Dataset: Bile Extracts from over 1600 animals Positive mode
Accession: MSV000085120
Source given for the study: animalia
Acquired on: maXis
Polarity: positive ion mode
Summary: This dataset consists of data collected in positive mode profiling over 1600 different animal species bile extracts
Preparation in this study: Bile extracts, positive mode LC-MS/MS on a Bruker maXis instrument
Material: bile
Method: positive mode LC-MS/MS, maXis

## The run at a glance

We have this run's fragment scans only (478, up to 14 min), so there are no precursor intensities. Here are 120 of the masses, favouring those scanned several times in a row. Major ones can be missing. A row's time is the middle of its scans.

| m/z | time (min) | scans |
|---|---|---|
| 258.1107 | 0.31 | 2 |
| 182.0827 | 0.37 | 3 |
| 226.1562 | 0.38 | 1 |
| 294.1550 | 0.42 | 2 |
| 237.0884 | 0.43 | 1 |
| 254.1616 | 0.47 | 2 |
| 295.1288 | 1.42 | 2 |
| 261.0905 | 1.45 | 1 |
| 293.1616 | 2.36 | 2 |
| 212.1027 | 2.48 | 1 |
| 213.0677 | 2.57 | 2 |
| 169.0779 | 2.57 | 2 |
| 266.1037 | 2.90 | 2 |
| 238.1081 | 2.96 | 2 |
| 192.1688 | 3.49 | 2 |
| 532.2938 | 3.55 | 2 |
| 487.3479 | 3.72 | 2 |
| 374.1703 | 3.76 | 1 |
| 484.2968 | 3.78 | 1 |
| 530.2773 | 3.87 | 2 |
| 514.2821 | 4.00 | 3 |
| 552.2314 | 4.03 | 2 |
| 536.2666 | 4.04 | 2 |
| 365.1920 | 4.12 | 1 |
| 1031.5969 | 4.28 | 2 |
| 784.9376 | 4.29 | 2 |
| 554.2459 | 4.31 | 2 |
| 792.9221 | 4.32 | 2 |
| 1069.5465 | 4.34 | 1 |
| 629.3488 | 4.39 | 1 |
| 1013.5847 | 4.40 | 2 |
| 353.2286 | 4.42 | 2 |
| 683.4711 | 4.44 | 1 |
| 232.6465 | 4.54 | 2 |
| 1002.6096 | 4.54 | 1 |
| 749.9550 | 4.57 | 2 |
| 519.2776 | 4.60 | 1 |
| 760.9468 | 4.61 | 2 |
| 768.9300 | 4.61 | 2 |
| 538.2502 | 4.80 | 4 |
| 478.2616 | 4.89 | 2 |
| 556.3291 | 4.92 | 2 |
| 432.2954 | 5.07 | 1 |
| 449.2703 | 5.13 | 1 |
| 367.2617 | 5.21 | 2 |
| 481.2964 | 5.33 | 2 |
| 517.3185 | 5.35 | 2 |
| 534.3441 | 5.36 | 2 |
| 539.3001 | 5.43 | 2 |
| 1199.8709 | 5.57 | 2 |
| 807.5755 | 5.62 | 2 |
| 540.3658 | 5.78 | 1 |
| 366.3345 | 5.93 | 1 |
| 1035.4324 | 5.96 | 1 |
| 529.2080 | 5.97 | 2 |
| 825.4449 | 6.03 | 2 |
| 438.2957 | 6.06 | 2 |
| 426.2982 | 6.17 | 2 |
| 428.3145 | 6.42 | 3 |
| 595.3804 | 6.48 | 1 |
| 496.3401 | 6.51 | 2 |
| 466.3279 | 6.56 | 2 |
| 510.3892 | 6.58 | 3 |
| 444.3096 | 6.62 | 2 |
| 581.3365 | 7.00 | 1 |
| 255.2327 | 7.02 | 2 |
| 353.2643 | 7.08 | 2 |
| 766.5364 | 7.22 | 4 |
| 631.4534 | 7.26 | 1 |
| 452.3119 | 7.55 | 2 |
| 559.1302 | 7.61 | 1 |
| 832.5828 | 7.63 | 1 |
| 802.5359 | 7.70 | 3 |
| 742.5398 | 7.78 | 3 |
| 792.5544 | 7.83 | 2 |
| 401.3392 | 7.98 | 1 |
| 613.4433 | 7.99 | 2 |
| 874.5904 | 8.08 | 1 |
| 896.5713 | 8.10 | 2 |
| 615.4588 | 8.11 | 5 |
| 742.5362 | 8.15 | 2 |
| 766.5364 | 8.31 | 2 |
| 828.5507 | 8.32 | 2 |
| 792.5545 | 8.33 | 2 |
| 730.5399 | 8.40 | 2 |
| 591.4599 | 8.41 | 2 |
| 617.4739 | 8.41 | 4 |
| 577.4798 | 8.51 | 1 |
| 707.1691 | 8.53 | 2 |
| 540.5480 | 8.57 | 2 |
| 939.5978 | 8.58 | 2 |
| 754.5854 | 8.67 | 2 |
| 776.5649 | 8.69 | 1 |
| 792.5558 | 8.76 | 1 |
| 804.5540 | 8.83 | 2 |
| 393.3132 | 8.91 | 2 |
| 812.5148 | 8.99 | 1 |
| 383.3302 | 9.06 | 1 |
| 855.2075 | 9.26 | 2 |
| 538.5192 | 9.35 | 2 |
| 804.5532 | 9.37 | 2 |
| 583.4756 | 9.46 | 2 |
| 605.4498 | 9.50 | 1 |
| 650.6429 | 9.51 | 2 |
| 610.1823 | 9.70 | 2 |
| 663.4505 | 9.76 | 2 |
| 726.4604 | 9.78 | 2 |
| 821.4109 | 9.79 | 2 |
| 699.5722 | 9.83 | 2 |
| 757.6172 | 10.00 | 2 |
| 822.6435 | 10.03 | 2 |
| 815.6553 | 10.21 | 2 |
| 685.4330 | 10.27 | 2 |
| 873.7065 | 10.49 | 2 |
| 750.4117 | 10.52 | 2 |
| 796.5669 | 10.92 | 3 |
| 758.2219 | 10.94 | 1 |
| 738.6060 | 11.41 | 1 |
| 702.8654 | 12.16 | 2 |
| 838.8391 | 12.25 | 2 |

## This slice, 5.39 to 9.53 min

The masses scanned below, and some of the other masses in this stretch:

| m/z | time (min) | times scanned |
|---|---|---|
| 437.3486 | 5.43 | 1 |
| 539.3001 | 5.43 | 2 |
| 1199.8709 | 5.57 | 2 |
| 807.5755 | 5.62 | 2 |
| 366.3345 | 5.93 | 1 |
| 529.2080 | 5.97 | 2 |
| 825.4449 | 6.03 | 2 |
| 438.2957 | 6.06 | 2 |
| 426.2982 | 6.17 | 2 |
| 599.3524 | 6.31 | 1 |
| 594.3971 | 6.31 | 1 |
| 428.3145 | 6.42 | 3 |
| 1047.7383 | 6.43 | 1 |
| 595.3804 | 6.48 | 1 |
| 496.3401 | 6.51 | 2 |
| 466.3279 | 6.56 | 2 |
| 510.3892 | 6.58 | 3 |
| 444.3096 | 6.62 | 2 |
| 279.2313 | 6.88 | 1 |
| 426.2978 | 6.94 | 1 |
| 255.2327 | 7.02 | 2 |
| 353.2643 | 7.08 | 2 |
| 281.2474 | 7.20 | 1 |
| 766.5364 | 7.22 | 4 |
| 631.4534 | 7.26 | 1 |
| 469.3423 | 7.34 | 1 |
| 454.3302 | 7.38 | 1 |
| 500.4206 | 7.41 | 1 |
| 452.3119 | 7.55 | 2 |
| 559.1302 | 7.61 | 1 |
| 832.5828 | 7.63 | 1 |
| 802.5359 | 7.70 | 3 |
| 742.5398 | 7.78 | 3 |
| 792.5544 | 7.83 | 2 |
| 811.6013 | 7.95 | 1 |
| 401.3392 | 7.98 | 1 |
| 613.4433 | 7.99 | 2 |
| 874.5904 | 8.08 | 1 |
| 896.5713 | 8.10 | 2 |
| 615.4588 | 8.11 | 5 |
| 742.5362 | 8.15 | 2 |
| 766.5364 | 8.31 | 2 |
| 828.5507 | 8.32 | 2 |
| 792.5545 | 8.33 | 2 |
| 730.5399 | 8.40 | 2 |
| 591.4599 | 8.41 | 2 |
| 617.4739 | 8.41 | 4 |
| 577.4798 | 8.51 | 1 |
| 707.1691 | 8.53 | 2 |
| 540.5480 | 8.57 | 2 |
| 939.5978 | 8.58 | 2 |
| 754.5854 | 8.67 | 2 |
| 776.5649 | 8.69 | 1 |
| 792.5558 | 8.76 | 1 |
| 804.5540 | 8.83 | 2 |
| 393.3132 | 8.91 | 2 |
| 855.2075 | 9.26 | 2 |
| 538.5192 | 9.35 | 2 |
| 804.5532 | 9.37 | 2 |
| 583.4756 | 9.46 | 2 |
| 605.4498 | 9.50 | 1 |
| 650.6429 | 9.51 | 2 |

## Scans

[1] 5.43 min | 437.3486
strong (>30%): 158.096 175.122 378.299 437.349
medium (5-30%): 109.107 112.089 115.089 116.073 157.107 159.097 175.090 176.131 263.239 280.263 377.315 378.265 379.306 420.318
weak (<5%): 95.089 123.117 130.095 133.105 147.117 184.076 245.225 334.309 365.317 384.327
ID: Ion C24H45N4O3+, likely [M+H]+ of C24H44N4O3; structure open. Class: Carboxylic acids and derivatives.
Peak formulas, by exact mass:
123.117 C9H15+
147.117 C11H15+
157.107 C6H13N4O+
158.096 C11H12N+
175.122 C11H15N2+
184.076 C12H10NO+
245.225 C18H29+ (loss of C6H16N4O3)
263.239 C18H31O+ (loss of C6H14N4O2)
280.263 C18H34NO+ (loss of C6H11N3O2)
365.317 C22H41N2O2+ (loss of C2H4N2O)
377.315 C23H41N2O2+ (loss of CH4N2O)
378.299 C23H40NO3+ (loss of CH5N3)
379.306 C21H39N4O2+ (loss of C3H6O)
420.318 C24H42N3O3+ (loss of NH3)
437.349 C24H45N4O3+ (precursor)

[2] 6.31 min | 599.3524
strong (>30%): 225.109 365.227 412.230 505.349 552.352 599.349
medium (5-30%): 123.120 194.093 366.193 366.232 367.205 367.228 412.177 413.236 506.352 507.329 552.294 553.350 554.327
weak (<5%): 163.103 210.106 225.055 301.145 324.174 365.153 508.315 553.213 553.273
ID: Tentative composition C33H52NaO8+. This scan alone may not settle the call.

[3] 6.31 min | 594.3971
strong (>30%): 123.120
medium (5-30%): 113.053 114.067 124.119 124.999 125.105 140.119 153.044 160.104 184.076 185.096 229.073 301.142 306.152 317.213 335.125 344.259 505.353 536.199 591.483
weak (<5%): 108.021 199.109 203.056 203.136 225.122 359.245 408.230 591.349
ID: Tentative composition C33H56NO8+. Much of the strong signal is not assigned to this ion.

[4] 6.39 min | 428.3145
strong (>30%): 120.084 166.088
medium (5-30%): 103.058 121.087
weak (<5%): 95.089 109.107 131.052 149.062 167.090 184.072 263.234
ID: Ion formula C27H42NO3+; adduct and structure open. This scan alone may not settle the call. Much of the strong signal is not assigned to this ion.

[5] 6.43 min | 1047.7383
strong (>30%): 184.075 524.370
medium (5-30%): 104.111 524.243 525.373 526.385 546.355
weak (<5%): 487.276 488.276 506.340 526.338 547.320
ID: Ion formula C52H109N2O14P2+; adduct and structure open. Much of the strong signal is not assigned to this ion.

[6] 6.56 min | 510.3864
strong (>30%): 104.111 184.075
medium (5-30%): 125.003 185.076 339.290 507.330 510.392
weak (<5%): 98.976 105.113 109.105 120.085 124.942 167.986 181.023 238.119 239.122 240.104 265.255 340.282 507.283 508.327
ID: Ion formula C26H57NO6P+; adduct and structure open. This scan alone may not settle the call.

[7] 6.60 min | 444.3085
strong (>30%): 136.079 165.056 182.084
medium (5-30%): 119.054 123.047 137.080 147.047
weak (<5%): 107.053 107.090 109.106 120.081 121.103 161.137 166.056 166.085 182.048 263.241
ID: Ion formula C27H42NO4+; adduct and structure open. This scan alone may not settle the call. Much of the strong signal is not assigned to this ion.

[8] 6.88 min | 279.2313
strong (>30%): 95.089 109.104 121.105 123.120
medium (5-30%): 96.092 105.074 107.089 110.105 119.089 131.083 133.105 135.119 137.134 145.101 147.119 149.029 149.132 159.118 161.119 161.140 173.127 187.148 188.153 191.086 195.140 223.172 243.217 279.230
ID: Ion formula C18H31O2+; adduct and structure open. This scan alone may not settle the call. Much of the strong signal is not assigned to this ion.

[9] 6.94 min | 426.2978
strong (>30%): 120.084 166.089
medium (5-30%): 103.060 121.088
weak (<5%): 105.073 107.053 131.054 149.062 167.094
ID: Ion formula C27H40NO3+; adduct and structure open. This scan alone may not settle the call. Much of the strong signal is not assigned to this ion.

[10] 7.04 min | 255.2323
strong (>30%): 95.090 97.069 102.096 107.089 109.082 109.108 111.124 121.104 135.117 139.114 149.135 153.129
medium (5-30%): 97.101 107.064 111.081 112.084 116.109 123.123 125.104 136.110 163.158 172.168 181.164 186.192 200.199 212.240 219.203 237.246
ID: Tentative composition C16H31O2+. Much of the strong signal is not assigned to this ion.

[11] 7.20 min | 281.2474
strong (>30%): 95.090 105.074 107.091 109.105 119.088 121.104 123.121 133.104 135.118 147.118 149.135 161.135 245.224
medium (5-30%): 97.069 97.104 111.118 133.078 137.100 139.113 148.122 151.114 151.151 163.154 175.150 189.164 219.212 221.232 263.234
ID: Ion formula C18H33O2+; adduct and structure open. This scan alone may not settle the call. Much of the strong signal is not assigned to this ion.

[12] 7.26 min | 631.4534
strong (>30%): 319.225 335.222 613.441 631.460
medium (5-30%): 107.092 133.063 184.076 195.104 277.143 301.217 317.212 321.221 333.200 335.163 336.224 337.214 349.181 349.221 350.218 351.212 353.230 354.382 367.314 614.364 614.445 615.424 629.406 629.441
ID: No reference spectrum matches. No confident formula. Losses from the precursor: H2O to 613.441.

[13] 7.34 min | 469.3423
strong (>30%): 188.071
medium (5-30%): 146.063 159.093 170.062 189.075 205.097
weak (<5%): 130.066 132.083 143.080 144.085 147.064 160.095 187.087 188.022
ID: C29H44N2O3, seen as [M+H]+: FA 18:1 amide of tryptophan. Double-bond position and branching are not determined. Class: N-acyl amide.
Peak formulas, by exact mass:
130.066 C9H8N+
187.087 C11H11N2O+
188.071 C11H10NO2+
205.097 C11H13N2O2+

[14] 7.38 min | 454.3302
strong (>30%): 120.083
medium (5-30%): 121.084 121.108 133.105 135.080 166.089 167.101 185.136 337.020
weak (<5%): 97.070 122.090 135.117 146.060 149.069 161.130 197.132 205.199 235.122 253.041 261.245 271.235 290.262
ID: Ion formula C29H44NO3+; adduct and structure open. Much of the strong signal is not assigned to this ion.

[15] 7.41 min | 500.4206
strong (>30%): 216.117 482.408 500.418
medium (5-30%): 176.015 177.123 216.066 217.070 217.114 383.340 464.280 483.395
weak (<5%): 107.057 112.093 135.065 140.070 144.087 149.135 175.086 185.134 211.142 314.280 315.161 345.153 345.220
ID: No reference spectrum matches. No confident formula. Losses from the precursor: NH3 to 483.395, H2O to 482.408.

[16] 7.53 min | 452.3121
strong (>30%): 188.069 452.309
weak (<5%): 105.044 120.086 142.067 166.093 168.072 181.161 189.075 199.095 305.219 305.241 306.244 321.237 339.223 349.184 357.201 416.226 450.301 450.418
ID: Ion C27H43NNaO3+, likely [M+Na]+ of C27H43NO3; structure open. Class: Carboxylic acids and derivatives. This ion alone may not settle the call.

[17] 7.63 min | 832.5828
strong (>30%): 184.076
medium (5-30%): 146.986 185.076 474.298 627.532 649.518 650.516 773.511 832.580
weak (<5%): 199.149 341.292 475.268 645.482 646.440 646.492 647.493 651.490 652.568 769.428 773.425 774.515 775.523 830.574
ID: Tentative composition C46H84NNaO8P+. Class: Glycerophospholipids.
Peak formulas, by exact mass:
184.076 C12H10NO+
773.511 C43H75NaO8P+ (loss of C3H9N)

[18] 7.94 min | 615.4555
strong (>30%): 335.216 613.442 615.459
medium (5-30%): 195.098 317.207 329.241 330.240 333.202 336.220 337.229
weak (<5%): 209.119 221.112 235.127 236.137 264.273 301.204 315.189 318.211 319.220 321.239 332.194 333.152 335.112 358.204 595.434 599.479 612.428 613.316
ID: Tentative composition C36H64NaO6+.

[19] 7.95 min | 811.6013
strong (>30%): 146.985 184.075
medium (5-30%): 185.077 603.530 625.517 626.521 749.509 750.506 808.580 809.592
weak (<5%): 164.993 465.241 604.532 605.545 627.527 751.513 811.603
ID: Probably PC 38:4, C46H84NO8P, as [M+H]+. The selected precursor is its M+1 isotope peak.

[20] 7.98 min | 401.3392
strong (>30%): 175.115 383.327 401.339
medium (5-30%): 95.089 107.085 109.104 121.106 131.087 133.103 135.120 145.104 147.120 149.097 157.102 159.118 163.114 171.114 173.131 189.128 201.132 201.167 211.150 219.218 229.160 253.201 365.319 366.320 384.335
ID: Ion formula C27H45O2+; adduct and structure open. This scan alone may not settle the call.

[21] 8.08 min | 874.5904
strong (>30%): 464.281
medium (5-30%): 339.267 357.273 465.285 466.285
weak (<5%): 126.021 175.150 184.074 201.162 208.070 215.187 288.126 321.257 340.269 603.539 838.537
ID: Ion C50H84NO9S+, likely [M+H]+ of C50H83NO9S; structure open. Class: Steroids and steroid derivatives.
Ranked candidates for C50H83NO9S [M+H]+:
CC(CCC(=O)OC1CCC2(C)C(CCC3C2CC(O)C2(C)C(C(C)CCC(=O)NCCS(=O)(=O)O)CCC32)C1)C1CCC2C3C(O)CC4CC(O)CCC4(C)C3CCC12C (0.21)
CC(CCC(=O)OC1CCC2(C)C(C1)CC(O)C1C2CCC2(C)C(C(C)CCC(=O)NCCS(=O)(=O)O)CCC12)C1CCC2C3C(O)CC4CC(O)CCC4(C)C3CCC12C (0.15)
CC(CCC(=O)OC1CCC2(C)C(CCC3C2CC(O)C2(C)C(C(C)CCC(=O)NCCS(=O)(=O)O)CCC32)C1)C1CCC2C3CCC4CC(O)CCC4(C)C3CC(O)C12C (in silico) (0.04)
CC(CCC(=O)OC1CC2CC(O)CCC2(C)C2CCC3(C)C(C(C)CCC(=O)NCCS(=O)(=O)O)CCC3C12)C1CCC2C3C(O)CC4CC(O)CCC4(C)C3CCC12C (0.03)
something else (0.57)
Peak formulas, by exact mass:
175.150 C10H23S+
339.267 C24H35O+

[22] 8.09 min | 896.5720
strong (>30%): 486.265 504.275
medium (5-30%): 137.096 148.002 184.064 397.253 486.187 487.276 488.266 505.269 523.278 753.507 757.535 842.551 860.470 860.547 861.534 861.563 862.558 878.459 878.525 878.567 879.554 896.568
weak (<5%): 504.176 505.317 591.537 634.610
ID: Comes out with scan 21, and together they fit one molecule, C50H83NO9S, as [M+H]+ there and [M+Na]+ here. [M+Na]+ of C50H83NO9S; a weak lead is CC(CCC(=O)OC1CCC2(C)C(C1)CC(O)C1C2CCC2(C)C(C(C)CCC(=O)NCCS(=O)(=O)O)CCC12)C1CCC2C3C(O)CC4CC(O)CCC4(C)C3CCC12C or something close to it. Class: Steroids and steroid derivatives. This ion alone may not settle the call.
Peak formulas, by exact mass:
137.096 C9H13O+
184.064 C5H14NO4S+
896.568 C50H83NNaO9S+ (precursor)

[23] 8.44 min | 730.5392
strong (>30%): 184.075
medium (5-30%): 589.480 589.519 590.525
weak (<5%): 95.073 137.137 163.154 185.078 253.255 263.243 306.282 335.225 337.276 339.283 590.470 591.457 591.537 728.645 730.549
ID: Ion formula C40H77NO8P+; adduct and structure open. Class: Glycerophospholipids.
Peak formulas, by exact mass:
184.075 C12H10NO+
589.480 C37H65O5+
589.519 C38H69O4+ (loss of C2H8NO4P)
590.525 C34H73NO4P+ (loss of C6H4O4)

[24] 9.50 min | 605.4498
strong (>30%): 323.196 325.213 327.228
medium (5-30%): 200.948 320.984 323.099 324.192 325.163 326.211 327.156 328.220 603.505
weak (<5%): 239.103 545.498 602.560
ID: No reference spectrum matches. Tentative formulas, best first: C35H61N2O6+ 0.20.

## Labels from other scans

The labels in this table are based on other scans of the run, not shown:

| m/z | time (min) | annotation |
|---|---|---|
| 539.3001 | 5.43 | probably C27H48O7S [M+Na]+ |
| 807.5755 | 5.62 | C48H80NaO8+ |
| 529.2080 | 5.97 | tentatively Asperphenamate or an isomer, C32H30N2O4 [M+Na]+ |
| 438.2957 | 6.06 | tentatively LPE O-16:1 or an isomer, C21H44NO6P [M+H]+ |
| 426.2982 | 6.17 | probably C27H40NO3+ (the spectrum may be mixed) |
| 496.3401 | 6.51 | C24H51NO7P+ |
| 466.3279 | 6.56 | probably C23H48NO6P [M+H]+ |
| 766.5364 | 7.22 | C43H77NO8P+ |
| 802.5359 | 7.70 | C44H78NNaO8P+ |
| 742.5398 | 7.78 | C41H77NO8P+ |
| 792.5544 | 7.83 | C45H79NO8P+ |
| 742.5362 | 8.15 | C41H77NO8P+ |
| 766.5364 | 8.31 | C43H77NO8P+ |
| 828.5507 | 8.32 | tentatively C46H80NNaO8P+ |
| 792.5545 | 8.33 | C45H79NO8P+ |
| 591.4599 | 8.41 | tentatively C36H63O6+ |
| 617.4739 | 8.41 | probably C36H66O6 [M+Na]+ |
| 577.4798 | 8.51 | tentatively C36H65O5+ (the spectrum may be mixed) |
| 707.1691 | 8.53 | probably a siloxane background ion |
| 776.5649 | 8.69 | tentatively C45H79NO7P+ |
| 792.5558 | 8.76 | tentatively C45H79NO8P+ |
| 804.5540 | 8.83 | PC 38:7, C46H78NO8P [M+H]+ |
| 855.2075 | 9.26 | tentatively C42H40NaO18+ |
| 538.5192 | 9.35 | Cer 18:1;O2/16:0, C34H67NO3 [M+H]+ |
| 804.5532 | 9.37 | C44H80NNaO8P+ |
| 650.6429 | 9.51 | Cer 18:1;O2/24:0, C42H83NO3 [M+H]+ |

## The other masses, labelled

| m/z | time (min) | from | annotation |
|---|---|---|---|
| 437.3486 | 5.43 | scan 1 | probably C24H44N4O3 [M+H]+ |
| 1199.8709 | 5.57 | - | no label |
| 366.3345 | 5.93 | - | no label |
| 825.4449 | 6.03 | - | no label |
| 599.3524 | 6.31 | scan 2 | tentatively C33H52NaO8+ |
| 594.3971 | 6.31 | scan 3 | tentatively C33H56NO8+ (the spectrum may be mixed) |
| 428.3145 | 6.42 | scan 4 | probably C27H42NO3+ (the spectrum may be mixed) |
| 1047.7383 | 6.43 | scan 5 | probably C52H109N2O14P2+ (the spectrum may be mixed) |
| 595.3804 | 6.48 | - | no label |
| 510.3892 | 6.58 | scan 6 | probably C26H57NO6P+ |
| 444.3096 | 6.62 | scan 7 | probably C27H42NO4+ (the spectrum may be mixed) |
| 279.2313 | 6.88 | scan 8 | probably C18H31O2+ (the spectrum may be mixed) |
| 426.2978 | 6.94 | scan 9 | probably C27H40NO3+ (the spectrum may be mixed) |
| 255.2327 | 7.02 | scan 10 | tentatively C16H31O2+ (the spectrum may be mixed) |
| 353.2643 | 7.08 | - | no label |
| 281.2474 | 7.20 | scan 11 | probably C18H33O2+ (the spectrum may be mixed) |
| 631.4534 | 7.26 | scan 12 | no label |
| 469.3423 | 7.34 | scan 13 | putatively FA 18:1 amide of tryptophan, C29H44N2O3 [M+H]+ |
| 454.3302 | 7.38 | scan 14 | probably C29H44NO3+ (the spectrum may be mixed) |
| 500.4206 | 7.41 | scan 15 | no label |
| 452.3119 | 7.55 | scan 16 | probably C27H43NO3 [M+Na]+ |
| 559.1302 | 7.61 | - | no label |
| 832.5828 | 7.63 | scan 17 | tentatively C46H84NNaO8P+ |
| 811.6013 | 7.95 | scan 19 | perhaps an isotope peak of C46H85NO8P+ |
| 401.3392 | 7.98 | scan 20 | probably C27H45O2+ |
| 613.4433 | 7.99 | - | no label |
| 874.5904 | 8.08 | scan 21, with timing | probably [M+H]+ of the molecule that gives 896.5713 (C50H83NO9S) |
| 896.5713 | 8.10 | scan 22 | tentatively CC(CCC(=O)OC1CCC2(C)C(C1)CC(O)C1C2CCC2(C)C(C(C)CCC(=O)NCCS(=O)(=O)O)CCC12)C1CCC2C3C(O)CC4CC(O)CCC4(C)C3CCC12C or an isomer, C50H83NO9S [M+Na]+ |
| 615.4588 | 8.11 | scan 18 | tentatively C36H64NaO6+ |
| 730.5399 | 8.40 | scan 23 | C40H77NO8P+ |
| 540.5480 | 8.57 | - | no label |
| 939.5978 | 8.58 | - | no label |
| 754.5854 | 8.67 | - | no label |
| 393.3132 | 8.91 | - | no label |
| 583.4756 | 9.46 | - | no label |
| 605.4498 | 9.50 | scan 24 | no label |

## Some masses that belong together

- At 8.10 min, 2 masses probably come from one molecule, tentatively CC(CCC(=O)OC1CCC2(C)C(C1)CC(O)C1C2CCC2(C)C(C(C)CCC(=O)NCCS(=O)(=O)O)CCC12)C1CCC2C3C(O)CC4CC(O)CCC4(C)C3CCC12C or an isomer (C50H83NO9S): 896.5713 [M+Na]+ and 874.5904 [M+H]+.